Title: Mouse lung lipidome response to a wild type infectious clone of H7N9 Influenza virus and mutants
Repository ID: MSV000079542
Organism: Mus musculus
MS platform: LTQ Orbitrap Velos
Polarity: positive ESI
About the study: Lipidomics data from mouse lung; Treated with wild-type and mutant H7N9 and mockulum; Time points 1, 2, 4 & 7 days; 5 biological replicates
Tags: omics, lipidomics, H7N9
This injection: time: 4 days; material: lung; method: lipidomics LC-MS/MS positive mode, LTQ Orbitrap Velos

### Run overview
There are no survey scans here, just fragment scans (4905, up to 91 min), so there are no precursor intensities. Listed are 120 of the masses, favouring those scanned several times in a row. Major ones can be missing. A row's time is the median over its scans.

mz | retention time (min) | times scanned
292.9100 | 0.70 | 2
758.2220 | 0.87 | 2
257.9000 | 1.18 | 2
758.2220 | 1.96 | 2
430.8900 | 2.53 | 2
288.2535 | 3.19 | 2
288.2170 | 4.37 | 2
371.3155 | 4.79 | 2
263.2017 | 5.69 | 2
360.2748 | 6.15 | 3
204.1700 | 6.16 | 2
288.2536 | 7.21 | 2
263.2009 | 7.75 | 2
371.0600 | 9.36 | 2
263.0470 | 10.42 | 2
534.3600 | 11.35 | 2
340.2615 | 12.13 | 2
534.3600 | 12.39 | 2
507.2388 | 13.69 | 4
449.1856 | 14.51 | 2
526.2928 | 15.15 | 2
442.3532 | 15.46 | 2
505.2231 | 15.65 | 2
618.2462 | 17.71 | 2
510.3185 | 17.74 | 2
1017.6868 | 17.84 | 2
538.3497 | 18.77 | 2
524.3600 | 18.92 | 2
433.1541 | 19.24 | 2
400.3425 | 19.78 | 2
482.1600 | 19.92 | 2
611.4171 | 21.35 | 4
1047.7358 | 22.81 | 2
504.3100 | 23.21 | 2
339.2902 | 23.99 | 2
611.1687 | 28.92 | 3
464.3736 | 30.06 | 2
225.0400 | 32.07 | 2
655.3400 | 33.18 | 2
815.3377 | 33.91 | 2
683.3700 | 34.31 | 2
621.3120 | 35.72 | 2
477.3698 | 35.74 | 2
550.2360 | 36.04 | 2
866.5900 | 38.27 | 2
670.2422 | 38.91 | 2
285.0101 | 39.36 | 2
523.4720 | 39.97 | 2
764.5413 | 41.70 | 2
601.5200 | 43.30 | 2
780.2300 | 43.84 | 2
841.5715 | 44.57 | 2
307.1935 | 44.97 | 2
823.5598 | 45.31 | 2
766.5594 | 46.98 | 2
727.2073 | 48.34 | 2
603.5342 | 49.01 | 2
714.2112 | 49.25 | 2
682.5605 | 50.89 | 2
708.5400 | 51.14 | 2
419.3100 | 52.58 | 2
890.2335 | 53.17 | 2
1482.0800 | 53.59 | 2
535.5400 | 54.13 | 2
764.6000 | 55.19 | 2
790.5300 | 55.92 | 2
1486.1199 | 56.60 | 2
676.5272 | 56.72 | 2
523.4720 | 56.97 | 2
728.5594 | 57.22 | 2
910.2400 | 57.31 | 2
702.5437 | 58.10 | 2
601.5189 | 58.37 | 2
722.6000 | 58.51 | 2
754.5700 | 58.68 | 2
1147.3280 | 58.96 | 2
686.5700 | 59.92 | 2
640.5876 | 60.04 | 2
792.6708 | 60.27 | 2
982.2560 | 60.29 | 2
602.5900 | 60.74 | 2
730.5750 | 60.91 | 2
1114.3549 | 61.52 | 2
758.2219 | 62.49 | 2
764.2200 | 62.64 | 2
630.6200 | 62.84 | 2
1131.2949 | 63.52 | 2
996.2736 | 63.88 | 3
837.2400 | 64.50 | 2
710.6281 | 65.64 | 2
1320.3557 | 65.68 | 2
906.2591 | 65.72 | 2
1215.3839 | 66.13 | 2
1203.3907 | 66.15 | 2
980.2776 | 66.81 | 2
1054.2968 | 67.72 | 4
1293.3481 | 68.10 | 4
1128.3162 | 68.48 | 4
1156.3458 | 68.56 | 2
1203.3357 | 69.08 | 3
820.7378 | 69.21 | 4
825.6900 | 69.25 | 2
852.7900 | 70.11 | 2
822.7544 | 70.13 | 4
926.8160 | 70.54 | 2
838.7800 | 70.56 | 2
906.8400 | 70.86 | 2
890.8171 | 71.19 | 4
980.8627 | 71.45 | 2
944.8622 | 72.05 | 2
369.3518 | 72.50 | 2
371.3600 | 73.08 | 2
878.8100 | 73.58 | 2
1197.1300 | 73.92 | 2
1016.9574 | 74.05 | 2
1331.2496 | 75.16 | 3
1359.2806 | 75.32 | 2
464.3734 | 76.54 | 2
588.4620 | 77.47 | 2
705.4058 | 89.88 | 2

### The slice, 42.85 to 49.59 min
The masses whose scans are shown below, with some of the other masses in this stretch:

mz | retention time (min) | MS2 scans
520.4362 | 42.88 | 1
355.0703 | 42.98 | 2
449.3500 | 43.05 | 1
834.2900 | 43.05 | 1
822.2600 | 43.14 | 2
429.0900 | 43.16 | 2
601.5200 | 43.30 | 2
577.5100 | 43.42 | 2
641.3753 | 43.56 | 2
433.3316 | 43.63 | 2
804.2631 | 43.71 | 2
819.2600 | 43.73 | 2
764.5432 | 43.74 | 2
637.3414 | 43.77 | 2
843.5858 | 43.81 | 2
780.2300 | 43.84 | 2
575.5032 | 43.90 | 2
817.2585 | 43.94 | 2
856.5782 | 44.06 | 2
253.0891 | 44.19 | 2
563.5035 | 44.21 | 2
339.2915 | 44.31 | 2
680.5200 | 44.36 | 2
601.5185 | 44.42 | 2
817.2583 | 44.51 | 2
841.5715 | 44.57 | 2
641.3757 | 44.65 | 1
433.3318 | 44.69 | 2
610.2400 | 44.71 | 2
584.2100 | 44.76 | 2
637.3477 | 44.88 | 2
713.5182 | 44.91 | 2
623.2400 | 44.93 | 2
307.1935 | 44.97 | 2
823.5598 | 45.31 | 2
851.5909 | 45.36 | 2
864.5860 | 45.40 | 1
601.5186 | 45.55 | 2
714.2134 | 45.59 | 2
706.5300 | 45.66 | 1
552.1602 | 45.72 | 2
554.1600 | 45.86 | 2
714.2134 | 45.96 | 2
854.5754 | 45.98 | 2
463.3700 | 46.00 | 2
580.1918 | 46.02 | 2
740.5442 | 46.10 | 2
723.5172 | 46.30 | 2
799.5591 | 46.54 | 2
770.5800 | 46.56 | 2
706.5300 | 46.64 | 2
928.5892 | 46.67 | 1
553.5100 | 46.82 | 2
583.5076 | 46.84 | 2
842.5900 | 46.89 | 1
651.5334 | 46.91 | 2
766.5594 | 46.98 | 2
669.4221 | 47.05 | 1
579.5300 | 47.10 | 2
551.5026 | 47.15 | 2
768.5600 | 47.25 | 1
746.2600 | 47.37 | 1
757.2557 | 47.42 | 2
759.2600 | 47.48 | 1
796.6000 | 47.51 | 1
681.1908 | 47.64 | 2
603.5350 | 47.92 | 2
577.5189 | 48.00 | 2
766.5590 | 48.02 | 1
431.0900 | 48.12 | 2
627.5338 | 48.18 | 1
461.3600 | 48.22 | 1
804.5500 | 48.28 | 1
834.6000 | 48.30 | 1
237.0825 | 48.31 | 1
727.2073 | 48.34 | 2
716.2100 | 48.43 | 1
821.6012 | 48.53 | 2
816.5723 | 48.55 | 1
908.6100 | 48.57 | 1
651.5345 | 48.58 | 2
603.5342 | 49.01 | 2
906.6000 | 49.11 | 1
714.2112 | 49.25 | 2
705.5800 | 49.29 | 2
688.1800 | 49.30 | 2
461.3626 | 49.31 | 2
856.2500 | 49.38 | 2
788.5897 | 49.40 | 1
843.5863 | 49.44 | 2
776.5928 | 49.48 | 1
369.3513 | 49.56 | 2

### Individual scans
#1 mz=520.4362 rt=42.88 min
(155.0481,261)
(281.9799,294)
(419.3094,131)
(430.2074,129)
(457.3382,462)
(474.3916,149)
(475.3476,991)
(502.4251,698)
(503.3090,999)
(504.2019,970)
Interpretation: Best ion formula, uncertain: C32H58NO4+. Much of the strong signal is not assigned to this ion.

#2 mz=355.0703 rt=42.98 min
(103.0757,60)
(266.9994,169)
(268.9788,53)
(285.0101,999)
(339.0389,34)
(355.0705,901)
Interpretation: Reads as siloxane background ion. (p = 0.95)

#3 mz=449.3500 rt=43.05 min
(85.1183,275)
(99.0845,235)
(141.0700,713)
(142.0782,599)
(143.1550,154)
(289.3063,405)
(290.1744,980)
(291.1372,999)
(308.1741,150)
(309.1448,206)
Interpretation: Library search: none. No confident formula. Fragments with one fitting formula: 143.1550 C8H19N2+, 141.0700 C11H9+.

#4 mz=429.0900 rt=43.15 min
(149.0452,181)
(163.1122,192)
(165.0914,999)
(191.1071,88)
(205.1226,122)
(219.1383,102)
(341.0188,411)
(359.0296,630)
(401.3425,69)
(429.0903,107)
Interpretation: Reads as siloxane background ion. (p = 0.95)

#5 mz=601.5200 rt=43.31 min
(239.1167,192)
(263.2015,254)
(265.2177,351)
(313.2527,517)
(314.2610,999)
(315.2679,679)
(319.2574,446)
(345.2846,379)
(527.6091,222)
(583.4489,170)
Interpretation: Best ion formula, uncertain: C39H69O4+. (p = 0.54).
Peak assignments: 263.2015 C17H27O2+; 265.2177 C17H29O2+; 313.2527 C22H33O+; 314.2610 C22H34O+•; 315.2679 C22H35O+

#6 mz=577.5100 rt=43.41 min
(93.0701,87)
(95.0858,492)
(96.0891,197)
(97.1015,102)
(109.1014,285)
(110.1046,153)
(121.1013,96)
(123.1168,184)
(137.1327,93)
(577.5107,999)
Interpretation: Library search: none. No confident formula. Fragments with one fitting formula: 137.1327 C10H17+, 123.1168 C9H15+, 121.1013 C9H13+, 109.1014 C8H13+, 97.1015 C7H13+, 95.0858 C7H11+, 93.0701 C7H9+.

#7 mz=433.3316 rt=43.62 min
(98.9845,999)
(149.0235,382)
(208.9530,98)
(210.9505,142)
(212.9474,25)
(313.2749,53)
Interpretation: Best ion formula, uncertain: C27H45O4+. Much of the strong signal is not assigned to this ion.

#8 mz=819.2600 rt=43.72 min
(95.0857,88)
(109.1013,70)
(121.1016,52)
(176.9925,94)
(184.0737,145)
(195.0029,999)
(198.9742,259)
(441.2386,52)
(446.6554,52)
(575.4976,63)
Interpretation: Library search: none. No confident formula. Fragments with one fitting formula: 121.1016 C9H13+, 109.1013 C8H13+, 95.0857 C7H11+.

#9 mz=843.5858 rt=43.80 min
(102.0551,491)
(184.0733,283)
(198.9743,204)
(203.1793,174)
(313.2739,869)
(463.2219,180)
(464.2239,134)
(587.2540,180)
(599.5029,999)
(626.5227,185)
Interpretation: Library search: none. No confident formula. Fragments with one fitting formula: 102.0551 C4H8NO2+.

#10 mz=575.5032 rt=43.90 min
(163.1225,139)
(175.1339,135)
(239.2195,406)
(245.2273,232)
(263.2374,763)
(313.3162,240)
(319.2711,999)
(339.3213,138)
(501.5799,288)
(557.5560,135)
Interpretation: Best ion formula, uncertain: C37H67O4+.

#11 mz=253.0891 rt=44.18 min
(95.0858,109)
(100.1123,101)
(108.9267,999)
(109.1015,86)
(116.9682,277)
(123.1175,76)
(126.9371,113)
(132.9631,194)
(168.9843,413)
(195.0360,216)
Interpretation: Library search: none. No confident formula. Fragments with one fitting formula: 123.1175 C9H15+, 109.1015 C8H13+, 95.0858 C7H11+.

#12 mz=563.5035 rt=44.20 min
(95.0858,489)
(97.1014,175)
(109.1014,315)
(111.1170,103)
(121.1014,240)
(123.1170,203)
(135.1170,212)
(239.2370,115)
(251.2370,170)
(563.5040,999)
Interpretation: Best ion formula, uncertain: C36H67O4+.
Peak assignments: 95.0858 C7H11+; 97.1014 C7H13+; 109.1014 C8H13+; 111.1170 C8H15+; 121.1014 C9H13+; 123.1170 C9H15+; 135.1170 C10H15+; 239.2370 C16H31O+; 251.2370 C17H31O+; 563.5040 C36H67O4+ (precursor)

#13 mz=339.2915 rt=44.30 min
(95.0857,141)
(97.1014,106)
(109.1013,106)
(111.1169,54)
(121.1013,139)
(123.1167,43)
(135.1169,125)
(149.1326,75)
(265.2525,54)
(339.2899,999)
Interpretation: Likely formula C21H40O4 ([M+H-H2O]+, ion C21H39O3+). (p = 0.84).
Peak assignments: 95.0857 C7H11+; 97.1014 C7H13+; 109.1013 C8H13+; 111.1169 C8H15+; 121.1013 C9H13+; 123.1167 C9H15+; 135.1169 C10H15+; 149.1326 C11H17+ (loss of C10H22O3); 265.2525 C18H33O+ (loss of C3H6O2); 339.2899 C21H39O3+ (precursor)

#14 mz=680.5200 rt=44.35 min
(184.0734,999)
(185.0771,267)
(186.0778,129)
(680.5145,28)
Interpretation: Reads as inorganic or metal-containing ion. A better scan would help confirm this. (p = 0.78)

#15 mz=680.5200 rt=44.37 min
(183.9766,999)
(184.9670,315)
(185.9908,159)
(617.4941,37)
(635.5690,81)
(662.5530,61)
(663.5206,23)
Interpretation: Reads as inorganic or metal-containing ion. (p = 0.80)

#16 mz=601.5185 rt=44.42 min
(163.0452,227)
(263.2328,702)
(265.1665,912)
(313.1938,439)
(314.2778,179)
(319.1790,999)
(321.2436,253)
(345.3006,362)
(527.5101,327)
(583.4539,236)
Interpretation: Best ion formula, uncertain: C39H69O4+. A better scan would help confirm this.

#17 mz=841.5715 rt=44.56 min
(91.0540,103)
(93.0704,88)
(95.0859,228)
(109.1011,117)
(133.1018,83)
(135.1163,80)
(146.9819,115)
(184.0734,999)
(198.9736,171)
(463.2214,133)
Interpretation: Tentatively the lipid PS 39:5 (C45H78NO10P, [M+NH4]+). (p = 0.59).
Peak assignments: 91.0540 C7H7+; 93.0704 C7H9+; 95.0859 C7H11+; 109.1011 C8H13+; 133.1018 C10H13+; 135.1163 C10H15+; 184.0734 C5H15NO4P+; 463.2214 C20H36N2O8P+

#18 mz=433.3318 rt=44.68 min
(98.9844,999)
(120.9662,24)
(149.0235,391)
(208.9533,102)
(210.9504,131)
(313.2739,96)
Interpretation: Best ion formula, uncertain: C27H45O4+. Much of the strong signal is not assigned to this ion.

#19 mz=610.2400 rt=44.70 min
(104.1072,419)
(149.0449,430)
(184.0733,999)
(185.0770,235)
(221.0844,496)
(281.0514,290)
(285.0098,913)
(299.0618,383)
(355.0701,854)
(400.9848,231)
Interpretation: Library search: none. No confident formula. Fragments with one fitting formula: 149.0449 C5H9O5+, 104.1072 C5H14NO+. Possible markers: 104.1072 (choline).

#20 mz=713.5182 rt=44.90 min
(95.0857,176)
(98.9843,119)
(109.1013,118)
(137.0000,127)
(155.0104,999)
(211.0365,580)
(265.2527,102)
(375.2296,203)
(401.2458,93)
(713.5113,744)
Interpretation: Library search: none. No confident formula. Fragments with one fitting formula: 109.1013 C8H13+, 95.0857 C7H11+.

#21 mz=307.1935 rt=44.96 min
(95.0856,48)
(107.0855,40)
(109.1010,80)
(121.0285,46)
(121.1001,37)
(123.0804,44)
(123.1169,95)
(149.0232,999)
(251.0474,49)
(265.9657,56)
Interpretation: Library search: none. Tentative formulas, best first: C15H31O4S+, score 0.38. Fragments with one fitting formula: 123.1169 C9H15+, 109.1010 C8H13+.

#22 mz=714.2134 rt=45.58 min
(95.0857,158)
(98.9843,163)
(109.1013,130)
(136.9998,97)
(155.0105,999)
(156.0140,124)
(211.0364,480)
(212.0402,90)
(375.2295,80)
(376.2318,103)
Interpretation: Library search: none. Tentative formulas, best first: C24H46NO19P2+, score 0.22; C29H42NNaO16P+, score 0.11. Fragments with one fitting formula: 109.1013 C8H13+, 95.0857 C7H11+.

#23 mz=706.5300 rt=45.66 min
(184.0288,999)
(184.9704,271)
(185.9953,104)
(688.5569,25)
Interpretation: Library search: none. Tentative formulas, best first: C38H78NO6P2+, score 0.55.

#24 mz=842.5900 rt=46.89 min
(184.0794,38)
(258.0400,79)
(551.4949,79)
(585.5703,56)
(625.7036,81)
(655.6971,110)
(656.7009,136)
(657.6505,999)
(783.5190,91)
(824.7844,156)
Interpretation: Best ion formula, uncertain: C46H85NO10P+. A better scan would help confirm this.

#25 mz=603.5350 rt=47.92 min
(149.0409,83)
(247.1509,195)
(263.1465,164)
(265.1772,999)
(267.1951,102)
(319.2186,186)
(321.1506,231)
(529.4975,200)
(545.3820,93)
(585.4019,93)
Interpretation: Best ion formula, uncertain: C39H71O4+.

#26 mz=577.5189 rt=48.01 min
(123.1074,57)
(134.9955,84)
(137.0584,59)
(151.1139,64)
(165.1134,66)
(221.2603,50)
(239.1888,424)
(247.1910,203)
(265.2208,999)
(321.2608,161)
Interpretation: Best ion formula, uncertain: C37H69O4+.

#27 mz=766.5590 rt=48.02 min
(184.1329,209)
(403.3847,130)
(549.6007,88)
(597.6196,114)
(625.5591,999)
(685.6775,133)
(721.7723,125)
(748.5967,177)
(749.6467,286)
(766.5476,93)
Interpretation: Best ion formula, uncertain: C40H81NO10P+. (p = 0.69). Class: Glycerophospholipids.
Peak assignments: 184.1329 C10H18NO2+; 597.6196 C39H81O3+ (loss of CNO7P)

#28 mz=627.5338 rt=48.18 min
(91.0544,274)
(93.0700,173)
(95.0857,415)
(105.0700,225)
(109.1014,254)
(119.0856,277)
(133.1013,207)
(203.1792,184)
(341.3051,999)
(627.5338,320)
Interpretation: Best ion formula, uncertain: C41H71O4+.
Peak assignments: 91.0544 C7H7+; 93.0700 C7H9+; 95.0857 C7H11+; 105.0700 C8H9+; 109.1014 C8H13+; 119.0856 C9H11+; 133.1013 C10H13+; 203.1792 C15H23+; 341.3051 C21H41O3+; 627.5338 C41H71O4+ (precursor)

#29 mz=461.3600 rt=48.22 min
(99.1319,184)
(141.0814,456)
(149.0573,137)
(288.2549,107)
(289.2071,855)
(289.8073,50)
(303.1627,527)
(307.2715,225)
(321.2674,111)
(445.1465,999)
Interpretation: Best ion formula, uncertain: C29H49O4+. A better scan would help confirm this. Much of the strong signal is not assigned to this ion.

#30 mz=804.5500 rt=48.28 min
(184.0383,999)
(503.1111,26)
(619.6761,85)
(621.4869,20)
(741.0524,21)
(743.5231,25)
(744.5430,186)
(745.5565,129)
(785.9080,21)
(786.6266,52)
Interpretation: Best ion formula, uncertain: C46H79NO8P+. A better scan would help confirm this.

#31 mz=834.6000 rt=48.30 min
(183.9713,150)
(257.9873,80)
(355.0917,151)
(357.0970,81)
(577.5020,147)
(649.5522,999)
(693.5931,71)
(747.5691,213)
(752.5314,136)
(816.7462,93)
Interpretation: Best ion formula, uncertain: C48H85NO8P+. (p = 0.56).
Peak assignments: 649.5522 C37H78O6P+ (loss of C11H7NO2); 693.5931 C43H82O4P+ (loss of C5H3NO4); 747.5691 C45H80O6P+ (loss of C3H5NO2)

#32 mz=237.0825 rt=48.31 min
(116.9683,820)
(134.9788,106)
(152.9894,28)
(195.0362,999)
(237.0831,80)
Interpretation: Reads as inorganic or metal-containing ion. (p = 0.93)

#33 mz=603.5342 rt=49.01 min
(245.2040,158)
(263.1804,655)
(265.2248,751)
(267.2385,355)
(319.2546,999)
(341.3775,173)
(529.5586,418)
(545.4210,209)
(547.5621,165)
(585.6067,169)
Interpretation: Ion formula C39H71O4+; adduct and structure open. A better scan would help confirm this.

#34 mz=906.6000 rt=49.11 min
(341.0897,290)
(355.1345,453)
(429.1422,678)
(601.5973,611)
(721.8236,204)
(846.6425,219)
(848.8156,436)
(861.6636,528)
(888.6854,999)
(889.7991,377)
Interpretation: Best ion formula, uncertain: C47H87NO13P+. What was isolated is the M+2 isotope of that ion.

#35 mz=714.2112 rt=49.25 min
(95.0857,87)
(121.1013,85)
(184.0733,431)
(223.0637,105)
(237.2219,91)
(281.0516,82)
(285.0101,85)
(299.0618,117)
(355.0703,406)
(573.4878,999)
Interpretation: Reads as siloxane background ion. A better scan would help confirm this. (p = 0.93)

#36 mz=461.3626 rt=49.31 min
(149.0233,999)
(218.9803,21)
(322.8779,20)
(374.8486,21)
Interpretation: Best ion formula, uncertain: C29H49O4+. (p = 0.82).
Peak assignments: 149.0233 C8H5O3+

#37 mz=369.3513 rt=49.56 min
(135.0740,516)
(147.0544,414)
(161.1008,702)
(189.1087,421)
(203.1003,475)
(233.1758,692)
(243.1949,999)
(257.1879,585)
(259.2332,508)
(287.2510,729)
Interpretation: Ion formula C27H45+; adduct and structure open. A better scan would help confirm this. Much of the strong signal is not assigned to this ion.

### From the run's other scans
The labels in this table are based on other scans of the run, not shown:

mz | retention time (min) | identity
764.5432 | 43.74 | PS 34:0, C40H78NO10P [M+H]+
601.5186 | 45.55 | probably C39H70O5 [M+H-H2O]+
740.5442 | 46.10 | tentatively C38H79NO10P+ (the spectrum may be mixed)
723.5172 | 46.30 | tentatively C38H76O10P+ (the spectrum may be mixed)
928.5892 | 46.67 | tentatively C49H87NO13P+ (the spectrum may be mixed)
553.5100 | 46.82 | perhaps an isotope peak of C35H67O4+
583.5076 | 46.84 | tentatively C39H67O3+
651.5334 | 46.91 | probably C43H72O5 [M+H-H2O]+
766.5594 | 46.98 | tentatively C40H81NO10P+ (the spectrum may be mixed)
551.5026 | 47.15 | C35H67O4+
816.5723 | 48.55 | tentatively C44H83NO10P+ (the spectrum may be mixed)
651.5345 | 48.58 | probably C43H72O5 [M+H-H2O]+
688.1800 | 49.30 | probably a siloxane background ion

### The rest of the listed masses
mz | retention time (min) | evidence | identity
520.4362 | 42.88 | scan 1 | tentatively C32H58NO4+ (the spectrum may be mixed)
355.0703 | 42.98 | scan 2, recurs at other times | probably a siloxane background ion (perhaps background, or a peak's tail)
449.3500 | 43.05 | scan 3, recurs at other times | no label (perhaps background, or a peak's tail)
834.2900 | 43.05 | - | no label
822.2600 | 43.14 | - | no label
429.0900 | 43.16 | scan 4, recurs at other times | probably a siloxane background ion (perhaps background, or a peak's tail)
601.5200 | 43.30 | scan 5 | tentatively C39H69O4+
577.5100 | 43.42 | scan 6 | no label
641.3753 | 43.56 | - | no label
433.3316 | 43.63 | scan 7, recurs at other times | tentatively C27H45O4+ (the spectrum may be mixed) (perhaps background, or a peak's tail)
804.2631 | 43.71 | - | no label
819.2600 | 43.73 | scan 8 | no label
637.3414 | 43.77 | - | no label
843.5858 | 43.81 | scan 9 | no label
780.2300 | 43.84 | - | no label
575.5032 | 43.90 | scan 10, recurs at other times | tentatively C37H67O4+ (perhaps background, or a peak's tail)
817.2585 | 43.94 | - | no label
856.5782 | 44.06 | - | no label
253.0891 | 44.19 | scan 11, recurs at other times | no label (perhaps background, or a peak's tail)
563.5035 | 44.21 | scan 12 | tentatively C36H67O4+
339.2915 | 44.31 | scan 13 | probably C21H40O4 [M+H-H2O]+
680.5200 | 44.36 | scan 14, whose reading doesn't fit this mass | no label
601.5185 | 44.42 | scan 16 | tentatively C39H69O4+
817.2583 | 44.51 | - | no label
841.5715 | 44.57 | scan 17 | tentatively PS 39:5, C45H78NO10P [M+NH4]+
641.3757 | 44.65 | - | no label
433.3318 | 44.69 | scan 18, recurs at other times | tentatively C27H45O4+ (the spectrum may be mixed) (perhaps background, or a peak's tail)
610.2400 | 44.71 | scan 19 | no label
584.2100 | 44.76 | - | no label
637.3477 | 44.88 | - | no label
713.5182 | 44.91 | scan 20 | no label
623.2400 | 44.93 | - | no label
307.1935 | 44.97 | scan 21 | no label
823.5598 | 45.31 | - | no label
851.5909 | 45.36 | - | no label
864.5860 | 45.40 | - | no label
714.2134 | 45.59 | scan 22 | no label
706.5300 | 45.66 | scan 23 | no label
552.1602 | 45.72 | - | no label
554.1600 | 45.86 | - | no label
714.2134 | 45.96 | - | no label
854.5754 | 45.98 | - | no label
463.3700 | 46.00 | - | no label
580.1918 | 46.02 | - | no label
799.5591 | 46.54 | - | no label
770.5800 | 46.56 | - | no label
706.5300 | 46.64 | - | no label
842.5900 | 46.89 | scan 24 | tentatively C46H85NO10P+
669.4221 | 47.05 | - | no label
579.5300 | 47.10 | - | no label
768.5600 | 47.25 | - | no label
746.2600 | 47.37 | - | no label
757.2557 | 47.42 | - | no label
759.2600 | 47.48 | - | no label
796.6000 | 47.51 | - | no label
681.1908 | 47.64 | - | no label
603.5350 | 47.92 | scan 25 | tentatively C39H71O4+
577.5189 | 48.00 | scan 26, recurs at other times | tentatively C37H69O4+ (perhaps background, or a peak's tail)
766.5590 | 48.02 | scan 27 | tentatively C40H81NO10P+
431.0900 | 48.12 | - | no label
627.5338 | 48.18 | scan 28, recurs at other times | tentatively C41H71O4+ (perhaps background, or a peak's tail)
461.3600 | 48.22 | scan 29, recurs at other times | tentatively C29H49O4+ (the spectrum may be mixed) (perhaps background, or a peak's tail)
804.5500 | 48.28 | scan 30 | tentatively C46H79NO8P+
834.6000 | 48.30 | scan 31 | tentatively C48H85NO8P+
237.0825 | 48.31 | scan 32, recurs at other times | probably an inorganic or metal-containing ion (perhaps background, or a peak's tail)
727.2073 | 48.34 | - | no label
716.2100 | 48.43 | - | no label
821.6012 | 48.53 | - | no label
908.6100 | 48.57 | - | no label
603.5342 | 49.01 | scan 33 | probably C39H71O4+
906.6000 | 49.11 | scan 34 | perhaps an isotope peak of C47H87NO13P+
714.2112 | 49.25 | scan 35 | probably a siloxane background ion
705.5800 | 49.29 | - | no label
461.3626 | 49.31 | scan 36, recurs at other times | tentatively C29H49O4+ (perhaps background, or a peak's tail)
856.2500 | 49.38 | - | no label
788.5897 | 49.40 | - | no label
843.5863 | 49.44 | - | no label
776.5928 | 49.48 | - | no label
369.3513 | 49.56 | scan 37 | probably C27H45+ (the spectrum may be mixed)